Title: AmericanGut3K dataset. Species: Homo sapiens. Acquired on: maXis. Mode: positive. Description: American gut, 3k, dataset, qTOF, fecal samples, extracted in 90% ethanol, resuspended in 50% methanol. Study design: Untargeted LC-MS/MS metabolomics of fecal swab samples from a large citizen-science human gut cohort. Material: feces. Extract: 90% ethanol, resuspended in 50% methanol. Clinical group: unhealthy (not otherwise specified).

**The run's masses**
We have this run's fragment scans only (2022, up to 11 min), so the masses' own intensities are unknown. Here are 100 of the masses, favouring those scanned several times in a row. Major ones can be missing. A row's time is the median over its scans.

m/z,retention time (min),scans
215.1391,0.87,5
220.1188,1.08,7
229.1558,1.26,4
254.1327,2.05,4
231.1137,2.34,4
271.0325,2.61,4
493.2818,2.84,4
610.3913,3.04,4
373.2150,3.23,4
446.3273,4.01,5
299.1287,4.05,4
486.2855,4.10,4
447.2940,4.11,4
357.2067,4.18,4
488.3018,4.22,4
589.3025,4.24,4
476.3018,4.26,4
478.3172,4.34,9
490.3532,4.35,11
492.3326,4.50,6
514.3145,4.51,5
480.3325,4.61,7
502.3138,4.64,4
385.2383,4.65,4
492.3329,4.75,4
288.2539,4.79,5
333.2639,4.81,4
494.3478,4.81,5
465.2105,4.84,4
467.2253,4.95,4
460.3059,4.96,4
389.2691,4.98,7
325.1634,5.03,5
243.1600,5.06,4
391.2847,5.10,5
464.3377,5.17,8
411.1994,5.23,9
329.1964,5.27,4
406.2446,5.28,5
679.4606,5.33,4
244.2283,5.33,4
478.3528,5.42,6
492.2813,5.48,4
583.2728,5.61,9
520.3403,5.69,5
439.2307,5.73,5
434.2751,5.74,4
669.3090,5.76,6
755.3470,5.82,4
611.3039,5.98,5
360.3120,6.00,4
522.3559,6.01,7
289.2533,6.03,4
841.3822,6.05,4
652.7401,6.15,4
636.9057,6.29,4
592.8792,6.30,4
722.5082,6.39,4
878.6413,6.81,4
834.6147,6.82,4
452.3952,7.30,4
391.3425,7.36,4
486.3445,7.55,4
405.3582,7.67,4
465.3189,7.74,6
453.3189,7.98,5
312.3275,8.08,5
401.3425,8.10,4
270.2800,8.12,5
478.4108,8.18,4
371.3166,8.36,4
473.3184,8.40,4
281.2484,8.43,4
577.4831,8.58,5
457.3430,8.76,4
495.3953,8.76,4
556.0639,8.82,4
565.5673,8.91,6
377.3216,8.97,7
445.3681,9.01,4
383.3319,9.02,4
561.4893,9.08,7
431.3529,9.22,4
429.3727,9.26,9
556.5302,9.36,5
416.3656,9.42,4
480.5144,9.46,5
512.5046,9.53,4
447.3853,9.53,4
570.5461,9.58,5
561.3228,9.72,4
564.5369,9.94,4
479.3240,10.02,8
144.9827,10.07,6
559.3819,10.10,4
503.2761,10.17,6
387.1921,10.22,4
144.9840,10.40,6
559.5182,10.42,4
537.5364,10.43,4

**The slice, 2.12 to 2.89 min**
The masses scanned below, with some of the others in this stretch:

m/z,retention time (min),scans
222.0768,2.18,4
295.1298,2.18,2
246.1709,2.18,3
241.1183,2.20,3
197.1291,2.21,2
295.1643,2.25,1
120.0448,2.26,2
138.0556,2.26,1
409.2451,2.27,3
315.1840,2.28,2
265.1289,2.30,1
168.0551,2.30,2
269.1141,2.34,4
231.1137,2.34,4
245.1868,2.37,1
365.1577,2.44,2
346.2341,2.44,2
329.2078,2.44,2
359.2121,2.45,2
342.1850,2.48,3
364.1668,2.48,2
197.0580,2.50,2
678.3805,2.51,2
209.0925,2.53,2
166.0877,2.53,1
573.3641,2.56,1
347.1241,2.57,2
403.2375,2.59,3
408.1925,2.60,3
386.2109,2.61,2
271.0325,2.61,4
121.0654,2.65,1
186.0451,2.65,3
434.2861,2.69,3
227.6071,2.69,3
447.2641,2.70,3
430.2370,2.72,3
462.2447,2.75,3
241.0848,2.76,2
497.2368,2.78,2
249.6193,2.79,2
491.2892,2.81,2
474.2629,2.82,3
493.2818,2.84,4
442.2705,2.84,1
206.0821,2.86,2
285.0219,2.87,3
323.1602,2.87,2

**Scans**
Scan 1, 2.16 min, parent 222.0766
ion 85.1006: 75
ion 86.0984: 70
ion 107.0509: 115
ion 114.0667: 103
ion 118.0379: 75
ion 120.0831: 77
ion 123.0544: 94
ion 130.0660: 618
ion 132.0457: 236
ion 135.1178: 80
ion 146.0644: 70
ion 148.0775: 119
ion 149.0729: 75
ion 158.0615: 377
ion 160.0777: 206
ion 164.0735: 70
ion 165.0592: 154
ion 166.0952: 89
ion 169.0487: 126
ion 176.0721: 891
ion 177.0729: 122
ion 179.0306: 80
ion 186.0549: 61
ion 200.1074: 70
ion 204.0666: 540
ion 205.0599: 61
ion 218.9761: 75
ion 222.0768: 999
Ion C11H12NO4+, likely [M+H]+ of C11H11NO4; structure open. Estimated probability 0.91.
Peak assignments:
130.0660 = C9H8N+ loss of C2H4O4
132.0457 = C8H6NO+ loss of C3H6O3
148.0775 = C9H10NO+ loss of C2H2O3
158.0615 = C10H8NO+ loss of CH2O2 + H2O
176.0721 = C10H10NO2+ loss of CH2O2
186.0549 = C11H8NO2+ loss of 2 H2O
204.0666 = C11H10NO3+ loss of H2O
222.0768 = C11H12NO4+ (precursor)
Possible structures for C11H11NO4 [M+H]+ (probability):
Hyrtioerectine C, O=C(O)C(O)Cc1c[nH]c2ccc(O)cc12, p=0.16
2-hydroxy-3-(6-hydroxy-1H-indol-3-yl)propanoic acid, O=C(O)C(O)Cc1c[nH]c2cc(O)ccc12, p=0.06
not listed, p=0.78

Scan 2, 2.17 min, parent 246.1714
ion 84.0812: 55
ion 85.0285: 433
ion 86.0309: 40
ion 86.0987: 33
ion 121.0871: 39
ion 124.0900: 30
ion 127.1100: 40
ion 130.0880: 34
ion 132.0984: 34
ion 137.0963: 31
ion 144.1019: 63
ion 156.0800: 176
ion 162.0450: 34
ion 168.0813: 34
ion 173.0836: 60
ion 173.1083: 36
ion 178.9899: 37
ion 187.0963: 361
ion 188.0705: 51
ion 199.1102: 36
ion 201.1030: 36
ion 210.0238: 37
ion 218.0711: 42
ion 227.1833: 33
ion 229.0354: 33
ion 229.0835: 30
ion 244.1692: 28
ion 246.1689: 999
Fragments with one fitting formula: 173.1083 C11H13N2+, 130.0880 C6H12NO2+, 121.0871 C5H13O3+, 85.0285 C4H5O2+, 84.0812 C5H10N+.

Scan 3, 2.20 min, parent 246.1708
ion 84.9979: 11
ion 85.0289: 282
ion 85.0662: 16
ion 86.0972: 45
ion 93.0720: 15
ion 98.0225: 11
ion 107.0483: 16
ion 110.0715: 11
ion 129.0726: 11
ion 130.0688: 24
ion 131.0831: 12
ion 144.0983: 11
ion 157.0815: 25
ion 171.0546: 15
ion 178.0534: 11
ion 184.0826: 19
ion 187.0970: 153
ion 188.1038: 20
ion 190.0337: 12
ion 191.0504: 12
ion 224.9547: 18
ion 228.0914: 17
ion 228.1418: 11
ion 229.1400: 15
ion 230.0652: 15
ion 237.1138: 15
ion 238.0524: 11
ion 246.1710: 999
The ion is C12H24NO4+. Estimated probability 0.97.
Peak assignments:
85.0289 = C4H5O2+
85.0662 = C5H9O+
86.0972 = C5H12N+
187.0970 = C9H15O4+ loss of C3H9N
246.1710 = C12H24NO4+ (precursor)

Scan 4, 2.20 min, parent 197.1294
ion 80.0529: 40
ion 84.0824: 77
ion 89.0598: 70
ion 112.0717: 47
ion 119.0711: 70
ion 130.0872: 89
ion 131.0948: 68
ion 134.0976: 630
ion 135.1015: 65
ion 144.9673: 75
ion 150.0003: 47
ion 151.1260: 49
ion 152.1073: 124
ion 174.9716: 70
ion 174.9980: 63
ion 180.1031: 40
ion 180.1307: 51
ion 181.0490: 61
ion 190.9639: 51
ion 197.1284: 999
Ion C10H17N2O2+, likely [M+H]+ of C10H16N2O2; structure open. A better scan would help confirm this. Estimated probability 0.82.
Peak assignments:
130.0872 = C6H12NO2+ loss of C4H5N
134.0976 = C9H12N+ loss of CH5NO2
152.1073 = C9H14NO+ loss of CH3NO
180.1031 = C10H14NO2+ loss of NH3
197.1284 = C10H17N2O2+ (precursor)
Possible structures for C10H16N2O2 [M+H]+ (probability):
Amyclenomycin, NC1C=CC(CCC(N)C(=O)O)C=C1, p=0.09
alpha-Amino-1H-pyrrole-1-hexanoic acid, NC(CCCCn1cccc1)C(=O)O, p=0.07
not listed, p=0.84

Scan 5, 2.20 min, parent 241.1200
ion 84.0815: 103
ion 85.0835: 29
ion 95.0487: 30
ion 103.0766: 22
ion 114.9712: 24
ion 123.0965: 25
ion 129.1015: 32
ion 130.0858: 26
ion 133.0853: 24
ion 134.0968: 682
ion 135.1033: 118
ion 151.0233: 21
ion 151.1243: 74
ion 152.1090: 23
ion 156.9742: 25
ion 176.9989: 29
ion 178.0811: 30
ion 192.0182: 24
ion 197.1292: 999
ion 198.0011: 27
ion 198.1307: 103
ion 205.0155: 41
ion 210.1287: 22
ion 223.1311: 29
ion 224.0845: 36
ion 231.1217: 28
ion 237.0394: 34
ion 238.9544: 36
Fragments with one fitting formula: 151.1243 C9H15N2+, 135.1033 C6H15O3+, 134.0968 C9H12N+, 84.0815 C5H10N+.

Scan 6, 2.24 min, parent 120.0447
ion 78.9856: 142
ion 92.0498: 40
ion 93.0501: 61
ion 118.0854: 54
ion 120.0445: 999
Tentative composition C7H6NO+.

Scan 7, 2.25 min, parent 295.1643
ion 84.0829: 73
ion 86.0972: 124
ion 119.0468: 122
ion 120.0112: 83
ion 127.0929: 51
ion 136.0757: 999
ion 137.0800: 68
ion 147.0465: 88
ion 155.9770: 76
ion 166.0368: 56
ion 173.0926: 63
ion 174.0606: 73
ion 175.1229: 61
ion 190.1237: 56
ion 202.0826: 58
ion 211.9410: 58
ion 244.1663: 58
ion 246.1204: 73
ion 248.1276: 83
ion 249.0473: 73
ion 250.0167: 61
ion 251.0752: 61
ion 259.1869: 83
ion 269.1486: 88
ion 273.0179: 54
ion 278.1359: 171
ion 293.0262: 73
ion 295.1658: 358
Ion C15H23N2O4+, likely [M+H]+ of C15H22N2O4; structure open. Estimated probability 0.96. Likely class: Carboxylic acids and derivatives.
Peak assignments:
86.0972 = C5H12N+
119.0468 = C3H7N2O3+
136.0757 = C8H10NO+
173.0926 = C7H13N2O3+
175.1229 = C11H15N2+
190.1237 = C12H16NO+
295.1658 = C15H23N2O4+ (precursor)

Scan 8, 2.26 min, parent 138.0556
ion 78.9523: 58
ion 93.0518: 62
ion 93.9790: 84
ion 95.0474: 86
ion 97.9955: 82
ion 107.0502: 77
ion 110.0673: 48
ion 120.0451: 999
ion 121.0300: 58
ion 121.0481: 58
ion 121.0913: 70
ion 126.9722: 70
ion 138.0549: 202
The ion is C7H8NO2+. Estimated probability 0.94.
Peak assignments:
120.0451 = C7H6NO+ loss of H2O
121.0300 = C7H5O2+ loss of NH3
138.0549 = C7H8NO2+ (precursor)

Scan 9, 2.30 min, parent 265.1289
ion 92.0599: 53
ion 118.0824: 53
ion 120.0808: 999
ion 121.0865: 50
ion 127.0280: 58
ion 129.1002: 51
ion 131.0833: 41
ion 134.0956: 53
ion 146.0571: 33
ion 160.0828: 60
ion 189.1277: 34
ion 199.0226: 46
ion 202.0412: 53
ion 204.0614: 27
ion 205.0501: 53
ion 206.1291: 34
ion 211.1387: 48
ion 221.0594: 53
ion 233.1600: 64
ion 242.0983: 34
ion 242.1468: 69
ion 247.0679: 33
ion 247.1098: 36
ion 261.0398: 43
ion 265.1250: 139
Ranked ion formulas (unconfirmed): C12H17N4O3+ 0.20. Fragments with one fitting formula: 120.0808 C8H10N+.

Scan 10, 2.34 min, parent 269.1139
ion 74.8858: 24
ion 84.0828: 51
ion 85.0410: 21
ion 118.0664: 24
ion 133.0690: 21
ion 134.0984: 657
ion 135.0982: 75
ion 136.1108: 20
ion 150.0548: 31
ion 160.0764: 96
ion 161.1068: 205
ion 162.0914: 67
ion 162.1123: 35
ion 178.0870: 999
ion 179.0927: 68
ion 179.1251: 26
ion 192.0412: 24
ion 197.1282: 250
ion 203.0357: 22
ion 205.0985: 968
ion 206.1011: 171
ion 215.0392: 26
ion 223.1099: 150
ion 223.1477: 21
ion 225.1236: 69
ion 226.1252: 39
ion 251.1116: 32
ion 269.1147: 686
Ion C12H17N2O5+, likely [M+H]+ of C12H16N2O5; structure open. Estimated probability 0.97. Likely class: Carboxylic acids and derivatives.
Peak assignments:
160.0764 = C10H10NO+
162.0914 = C10H12NO+
178.0870 = C10H12NO2+ loss of C2H5NO3
205.0985 = C11H13N2O2+ loss of CH2O2 + H2O
223.1099 = C11H15N2O3+ loss of CH2O2
225.1236 = C11H17N2O3+ loss of CO2
269.1147 = C12H17N2O5+ (precursor)
Possible structures for C12H16N2O5 [M+H]+ (probability):
NC(CCCCn1c(C=O)ccc1C(=O)O)C(=O)O (in silico), p=0.18
not listed, p=0.82

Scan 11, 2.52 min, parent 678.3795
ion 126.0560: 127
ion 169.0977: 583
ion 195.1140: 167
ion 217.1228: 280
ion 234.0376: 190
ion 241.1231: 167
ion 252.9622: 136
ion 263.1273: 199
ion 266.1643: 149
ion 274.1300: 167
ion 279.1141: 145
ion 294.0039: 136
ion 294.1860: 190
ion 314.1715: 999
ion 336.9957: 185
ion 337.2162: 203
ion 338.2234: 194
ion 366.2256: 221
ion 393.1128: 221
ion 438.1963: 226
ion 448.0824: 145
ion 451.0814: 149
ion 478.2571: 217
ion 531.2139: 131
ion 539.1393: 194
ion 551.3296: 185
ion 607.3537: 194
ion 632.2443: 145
Fragments with one fitting formula: 126.0560 C6H8NO2+.

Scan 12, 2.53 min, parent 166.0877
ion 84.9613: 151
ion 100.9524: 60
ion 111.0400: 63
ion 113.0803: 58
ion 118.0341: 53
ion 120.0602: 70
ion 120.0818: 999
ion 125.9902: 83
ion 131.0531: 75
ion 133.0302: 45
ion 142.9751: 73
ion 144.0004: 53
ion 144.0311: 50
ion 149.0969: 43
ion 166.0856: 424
Precursor loses CH2O2 to 120.0818. Fragments with one fitting formula: 120.0818 C8H10N+.

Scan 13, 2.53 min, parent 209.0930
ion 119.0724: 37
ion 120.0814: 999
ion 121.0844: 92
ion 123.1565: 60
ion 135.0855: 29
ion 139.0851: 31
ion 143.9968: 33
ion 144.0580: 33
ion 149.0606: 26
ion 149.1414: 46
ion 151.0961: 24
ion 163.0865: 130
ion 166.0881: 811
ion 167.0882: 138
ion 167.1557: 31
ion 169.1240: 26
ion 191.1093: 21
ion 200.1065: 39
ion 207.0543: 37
Ranked ion formulas (unconfirmed): C10H13N2O3+ 0.79. Top candidate: [M+H]+ of C10H12N2O3. If C10H13N2O3+: assigned product ions: 166.0881 C9H12NO2+, 163.0865 C9H11N2O+, 120.0814 C8H10N+. Precursor loses HNCO to 166.0881.

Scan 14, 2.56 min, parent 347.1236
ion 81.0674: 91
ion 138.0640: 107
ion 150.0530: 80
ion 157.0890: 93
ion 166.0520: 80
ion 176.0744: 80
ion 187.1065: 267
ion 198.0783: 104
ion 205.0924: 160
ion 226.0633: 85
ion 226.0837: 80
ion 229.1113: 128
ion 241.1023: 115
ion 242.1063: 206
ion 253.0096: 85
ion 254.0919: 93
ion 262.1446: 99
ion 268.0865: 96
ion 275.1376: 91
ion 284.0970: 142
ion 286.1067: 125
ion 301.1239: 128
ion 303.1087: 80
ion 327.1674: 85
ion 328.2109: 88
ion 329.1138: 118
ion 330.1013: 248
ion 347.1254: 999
Tentative composition C17H19N2O6+. A better scan would help confirm this.

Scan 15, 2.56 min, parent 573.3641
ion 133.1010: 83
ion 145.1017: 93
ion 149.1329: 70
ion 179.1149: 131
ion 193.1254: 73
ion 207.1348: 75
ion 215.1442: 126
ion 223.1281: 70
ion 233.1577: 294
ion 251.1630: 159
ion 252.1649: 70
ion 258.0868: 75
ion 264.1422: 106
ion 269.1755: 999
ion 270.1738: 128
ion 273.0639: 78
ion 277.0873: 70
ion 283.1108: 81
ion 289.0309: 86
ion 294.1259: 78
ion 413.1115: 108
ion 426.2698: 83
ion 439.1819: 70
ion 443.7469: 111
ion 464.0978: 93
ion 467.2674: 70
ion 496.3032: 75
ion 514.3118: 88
The ion is C30H53O10+. A better scan would help confirm this. Estimated probability 0.93.
Peak assignments:
145.1017 = C11H13+
149.1329 = C11H17+
215.1442 = C15H19O+
269.1755 = C15H25O4+
277.0873 = C18H13O3+

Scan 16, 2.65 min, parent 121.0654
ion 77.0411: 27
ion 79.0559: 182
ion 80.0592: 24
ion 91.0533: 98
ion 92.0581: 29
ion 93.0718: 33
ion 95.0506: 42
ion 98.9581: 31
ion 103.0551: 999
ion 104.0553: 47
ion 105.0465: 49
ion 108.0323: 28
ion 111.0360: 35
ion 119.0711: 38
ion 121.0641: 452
The ion is C8H9O+. A better scan would help confirm this. Estimated probability 0.96.
Peak assignments:
95.0506 = C6H7O+ loss of C2H2
103.0551 = C8H7+ loss of H2O
121.0641 = C8H9O+ (precursor)

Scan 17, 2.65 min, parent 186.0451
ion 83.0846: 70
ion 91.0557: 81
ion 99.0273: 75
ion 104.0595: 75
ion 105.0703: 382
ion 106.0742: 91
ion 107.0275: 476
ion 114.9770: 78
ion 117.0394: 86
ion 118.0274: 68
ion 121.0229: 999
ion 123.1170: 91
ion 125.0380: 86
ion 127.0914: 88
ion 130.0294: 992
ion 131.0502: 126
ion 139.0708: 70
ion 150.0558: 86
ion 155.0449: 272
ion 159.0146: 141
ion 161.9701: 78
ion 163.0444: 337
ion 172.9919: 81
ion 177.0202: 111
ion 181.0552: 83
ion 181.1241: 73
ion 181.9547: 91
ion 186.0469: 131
No confident match or formula.

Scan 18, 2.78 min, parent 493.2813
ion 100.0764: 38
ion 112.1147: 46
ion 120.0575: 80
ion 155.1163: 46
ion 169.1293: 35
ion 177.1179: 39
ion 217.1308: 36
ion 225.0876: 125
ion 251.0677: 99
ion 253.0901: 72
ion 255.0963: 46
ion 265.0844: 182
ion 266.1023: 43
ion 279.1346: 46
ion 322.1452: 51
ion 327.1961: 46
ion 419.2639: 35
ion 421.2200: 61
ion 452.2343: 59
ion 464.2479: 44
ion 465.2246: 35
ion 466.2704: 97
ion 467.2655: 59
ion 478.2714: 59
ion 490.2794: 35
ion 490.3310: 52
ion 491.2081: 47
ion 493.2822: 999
Ion C28H37N4O4+, likely [M+H]+ of C28H36N4O4; structure open. A better scan would help confirm this. Estimated probability 0.78.
Peak assignments:
100.0764 = C5H10NO+
120.0575 = C8H8O+•
217.1308 = C8H17N4O3+
225.0876 = C10H13N2O4+
253.0901 = C19H11N+•
265.0844 = C15H11N3O2+•
266.1023 = C11H14N4O4+•
279.1346 = C14H19N2O4+
322.1452 = C20H20NO3+
327.1961 = C21H27O3+
466.2704 = C27H36N3O4+ loss of HCN
467.2655 = C26H35N4O4+ loss of C2H2
493.2822 = C28H37N4O4+ (precursor)
Possible structures for C28H36N4O4 [M+H]+ (probability):
O=C1C2c3cc(ccc3OC2c2ccc(O)cc2)C2CC(O)=NCCCN1CCCCNCCCN2, p=0.20
O=C1CC2NCCCNCCCCN(CCCN1)C(=O)C=Cc1ccc(O)c(c1)Oc1ccc2cc1, p=0.11
O=C1CC2NCCCNCCCCN(CCCN1)C(=O)C1c3c(cccc32)OC1c1ccc(O)cc1, p=0.10
not listed, p=0.59

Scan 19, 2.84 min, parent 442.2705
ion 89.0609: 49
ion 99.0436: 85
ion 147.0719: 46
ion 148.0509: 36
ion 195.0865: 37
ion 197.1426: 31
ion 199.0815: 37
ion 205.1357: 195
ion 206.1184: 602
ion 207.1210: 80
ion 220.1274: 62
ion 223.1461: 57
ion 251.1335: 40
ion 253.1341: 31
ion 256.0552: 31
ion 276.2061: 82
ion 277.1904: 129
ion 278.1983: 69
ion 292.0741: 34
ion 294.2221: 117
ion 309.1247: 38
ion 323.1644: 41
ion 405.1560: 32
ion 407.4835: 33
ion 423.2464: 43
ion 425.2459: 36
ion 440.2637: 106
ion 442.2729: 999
Tentative composition C25H36N3O4+. Estimated probability 0.81.
Peak assignments:
148.0509 = C7H6N3O+
205.1357 = C12H17N2O+
206.1184 = C12H16NO2+
223.1461 = C12H19N2O2+
253.1341 = C16H17N2O+
294.2221 = C21H28N+
425.2459 = C25H33N2O4+ loss of NH3
442.2729 = C25H36N3O4+ (precursor)

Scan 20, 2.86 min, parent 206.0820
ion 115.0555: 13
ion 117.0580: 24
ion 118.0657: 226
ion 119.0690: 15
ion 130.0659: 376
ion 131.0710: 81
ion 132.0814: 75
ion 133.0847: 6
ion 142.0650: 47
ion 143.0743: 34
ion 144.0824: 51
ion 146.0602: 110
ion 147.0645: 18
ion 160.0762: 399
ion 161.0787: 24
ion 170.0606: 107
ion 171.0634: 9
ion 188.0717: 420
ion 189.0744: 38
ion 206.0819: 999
C11H11NO3, seen as [M+H]+. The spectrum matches Indolelactic acid, O=C(O)C(O)Cc1c[nH]c2ccccc12 (MSI level 2). Stereochemistry is not determined. (Organoheterocyclic compounds / Indoles and derivatives).
Peak assignments:
115.0555 = C9H7+ loss of C2H5NO3
118.0657 = C8H8N+ loss of C3H4O3
130.0659 = C9H8N+ indolylmethyl (quinolinium)
132.0814 = C9H10N+ loss of C2H2O3
142.0650 = C10H8N+ loss of CH2O2 + H2O
144.0824 = C10H10N+ loss of CH2O3
146.0602 = C9H8NO+ loss of C2H4O2
160.0762 = C10H10NO+ loss of CH2O2
170.0606 = C11H8NO+ loss of 2 H2O
188.0717 = C11H10NO2+ loss of H2O
206.0819 = C11H12NO3+ (precursor)

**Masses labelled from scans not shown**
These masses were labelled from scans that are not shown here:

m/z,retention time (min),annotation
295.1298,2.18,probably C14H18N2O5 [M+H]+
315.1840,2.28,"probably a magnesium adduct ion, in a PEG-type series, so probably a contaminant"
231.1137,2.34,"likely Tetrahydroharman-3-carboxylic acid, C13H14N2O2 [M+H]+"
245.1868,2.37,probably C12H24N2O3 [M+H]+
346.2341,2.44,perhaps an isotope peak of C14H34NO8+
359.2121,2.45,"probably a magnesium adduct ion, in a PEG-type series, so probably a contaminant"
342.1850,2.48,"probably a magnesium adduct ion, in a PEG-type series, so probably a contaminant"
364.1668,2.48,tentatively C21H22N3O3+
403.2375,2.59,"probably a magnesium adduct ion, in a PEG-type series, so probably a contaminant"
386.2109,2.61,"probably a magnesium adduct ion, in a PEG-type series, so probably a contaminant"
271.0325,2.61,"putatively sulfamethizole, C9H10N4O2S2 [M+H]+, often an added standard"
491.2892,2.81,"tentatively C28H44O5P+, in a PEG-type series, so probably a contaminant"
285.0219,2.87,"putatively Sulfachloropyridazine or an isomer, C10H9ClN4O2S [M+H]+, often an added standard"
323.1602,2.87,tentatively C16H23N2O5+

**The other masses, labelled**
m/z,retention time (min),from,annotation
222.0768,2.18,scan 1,probably C11H11NO4 [M+H]+
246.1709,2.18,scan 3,C12H24NO4+
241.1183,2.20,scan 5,no label
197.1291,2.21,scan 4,probably C10H16N2O2 [M+H]+
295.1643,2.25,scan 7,probably C15H22N2O4 [M+H]+
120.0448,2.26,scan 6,tentatively C7H6NO+
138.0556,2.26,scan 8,C7H8NO2+
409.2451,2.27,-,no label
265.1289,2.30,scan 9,no label
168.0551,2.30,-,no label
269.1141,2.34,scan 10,probably C12H16N2O5 [M+H]+
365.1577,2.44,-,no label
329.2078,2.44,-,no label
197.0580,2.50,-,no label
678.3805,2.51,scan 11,no label
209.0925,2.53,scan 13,no label
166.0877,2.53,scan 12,no label
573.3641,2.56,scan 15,probably C30H53O10+
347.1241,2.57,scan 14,tentatively C17H19N2O6+
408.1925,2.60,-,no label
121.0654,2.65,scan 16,probably C8H9O+
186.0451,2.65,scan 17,no label
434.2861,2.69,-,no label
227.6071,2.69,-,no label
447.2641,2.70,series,"likely a PEG-type polymer or detergent, in a series with steps of C2H4O"
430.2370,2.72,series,"likely a PEG-type polymer or detergent, in a series with steps of C2H4O"
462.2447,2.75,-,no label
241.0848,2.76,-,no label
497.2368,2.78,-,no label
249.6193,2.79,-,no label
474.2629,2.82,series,"likely a PEG-type polymer or detergent, in a series with steps of C2H4O"
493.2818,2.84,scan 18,probably C28H36N4O4 [M+H]+
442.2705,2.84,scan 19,tentatively C25H36N3O4+
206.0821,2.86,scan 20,"putatively Indolelactic acid, C11H11NO3 [M+H]+"